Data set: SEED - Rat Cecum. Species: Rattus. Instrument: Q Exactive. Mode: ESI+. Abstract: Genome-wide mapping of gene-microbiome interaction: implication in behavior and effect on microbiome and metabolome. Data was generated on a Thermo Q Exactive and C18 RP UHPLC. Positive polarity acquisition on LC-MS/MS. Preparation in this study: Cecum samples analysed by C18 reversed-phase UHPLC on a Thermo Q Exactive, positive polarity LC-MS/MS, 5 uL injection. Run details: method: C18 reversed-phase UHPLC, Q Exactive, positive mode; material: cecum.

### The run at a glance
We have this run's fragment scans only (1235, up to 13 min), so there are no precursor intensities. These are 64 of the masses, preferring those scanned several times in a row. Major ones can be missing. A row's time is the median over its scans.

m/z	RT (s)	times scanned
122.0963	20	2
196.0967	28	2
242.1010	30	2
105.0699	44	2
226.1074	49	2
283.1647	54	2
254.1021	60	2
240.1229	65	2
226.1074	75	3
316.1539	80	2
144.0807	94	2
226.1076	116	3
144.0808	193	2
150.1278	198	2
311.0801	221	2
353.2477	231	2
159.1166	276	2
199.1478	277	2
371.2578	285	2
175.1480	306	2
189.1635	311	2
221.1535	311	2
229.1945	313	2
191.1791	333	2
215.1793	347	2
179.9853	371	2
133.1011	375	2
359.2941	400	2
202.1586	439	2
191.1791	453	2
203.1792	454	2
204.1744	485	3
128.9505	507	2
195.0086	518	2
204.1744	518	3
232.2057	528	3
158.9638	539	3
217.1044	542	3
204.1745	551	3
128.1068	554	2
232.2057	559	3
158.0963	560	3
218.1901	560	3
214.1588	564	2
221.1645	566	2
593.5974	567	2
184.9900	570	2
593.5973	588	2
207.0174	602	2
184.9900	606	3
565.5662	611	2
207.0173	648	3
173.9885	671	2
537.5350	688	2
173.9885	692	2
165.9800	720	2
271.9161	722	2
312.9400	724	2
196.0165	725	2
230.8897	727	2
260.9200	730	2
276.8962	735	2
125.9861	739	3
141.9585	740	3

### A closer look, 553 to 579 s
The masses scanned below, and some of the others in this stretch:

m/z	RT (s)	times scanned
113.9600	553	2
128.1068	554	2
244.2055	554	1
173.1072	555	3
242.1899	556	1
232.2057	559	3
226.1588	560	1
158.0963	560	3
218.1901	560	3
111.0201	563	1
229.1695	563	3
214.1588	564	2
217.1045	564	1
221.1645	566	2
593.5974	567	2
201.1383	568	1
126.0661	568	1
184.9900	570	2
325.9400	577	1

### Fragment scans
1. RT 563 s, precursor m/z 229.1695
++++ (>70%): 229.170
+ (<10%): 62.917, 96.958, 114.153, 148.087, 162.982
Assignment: Tentative composition C15H21N2+. This scan alone may not settle the call.

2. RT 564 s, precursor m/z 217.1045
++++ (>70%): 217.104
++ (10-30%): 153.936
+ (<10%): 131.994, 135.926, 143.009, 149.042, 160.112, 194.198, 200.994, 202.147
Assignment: Likely inorganic or metal-containing ion. This scan alone may not settle the call.

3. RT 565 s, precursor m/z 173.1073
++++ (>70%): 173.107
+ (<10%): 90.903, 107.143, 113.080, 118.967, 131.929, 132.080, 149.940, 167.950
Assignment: Likely inorganic or metal-containing ion.

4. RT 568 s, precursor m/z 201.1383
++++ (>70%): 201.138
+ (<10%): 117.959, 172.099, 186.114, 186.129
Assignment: Tentative composition C13H17N2+.

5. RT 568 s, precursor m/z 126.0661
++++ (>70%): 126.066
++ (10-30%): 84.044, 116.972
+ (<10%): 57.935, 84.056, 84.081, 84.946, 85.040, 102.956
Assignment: Ion C5H8N3O+, likely [M+H]+ of C5H7N3O; structure open.

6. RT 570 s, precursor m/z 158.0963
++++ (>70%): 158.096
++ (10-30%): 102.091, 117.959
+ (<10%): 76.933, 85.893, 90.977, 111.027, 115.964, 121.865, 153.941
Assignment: Likely inorganic or metal-containing ion. This scan alone may not settle the call.

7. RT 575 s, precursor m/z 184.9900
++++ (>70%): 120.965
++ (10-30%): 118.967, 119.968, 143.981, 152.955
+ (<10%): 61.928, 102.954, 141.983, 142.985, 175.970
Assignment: Likely inorganic or metal-containing ion.

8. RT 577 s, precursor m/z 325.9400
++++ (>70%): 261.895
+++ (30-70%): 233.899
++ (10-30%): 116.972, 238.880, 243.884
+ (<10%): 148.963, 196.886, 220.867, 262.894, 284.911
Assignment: Likely inorganic or metal-containing ion.

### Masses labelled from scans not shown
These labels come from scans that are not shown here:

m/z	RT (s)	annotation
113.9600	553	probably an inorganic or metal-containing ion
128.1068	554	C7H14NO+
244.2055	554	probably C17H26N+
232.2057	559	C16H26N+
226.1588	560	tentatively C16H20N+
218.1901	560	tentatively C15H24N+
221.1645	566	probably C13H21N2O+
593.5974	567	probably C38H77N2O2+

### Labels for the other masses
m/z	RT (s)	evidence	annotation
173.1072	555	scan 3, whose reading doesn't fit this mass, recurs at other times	unlabelled (perhaps background, or a peak's tail)
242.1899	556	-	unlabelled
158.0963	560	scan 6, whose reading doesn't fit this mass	unlabelled
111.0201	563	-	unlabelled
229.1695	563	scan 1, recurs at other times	tentatively C15H21N2+ (perhaps background, or a peak's tail)
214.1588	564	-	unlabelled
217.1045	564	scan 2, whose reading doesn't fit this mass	unlabelled
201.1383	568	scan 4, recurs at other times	tentatively C13H17N2+ (perhaps background, or a peak's tail)
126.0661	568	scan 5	probably C5H7N3O [M+H]+
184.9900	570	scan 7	probably an inorganic or metal-containing ion
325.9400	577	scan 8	probably an inorganic or metal-containing ion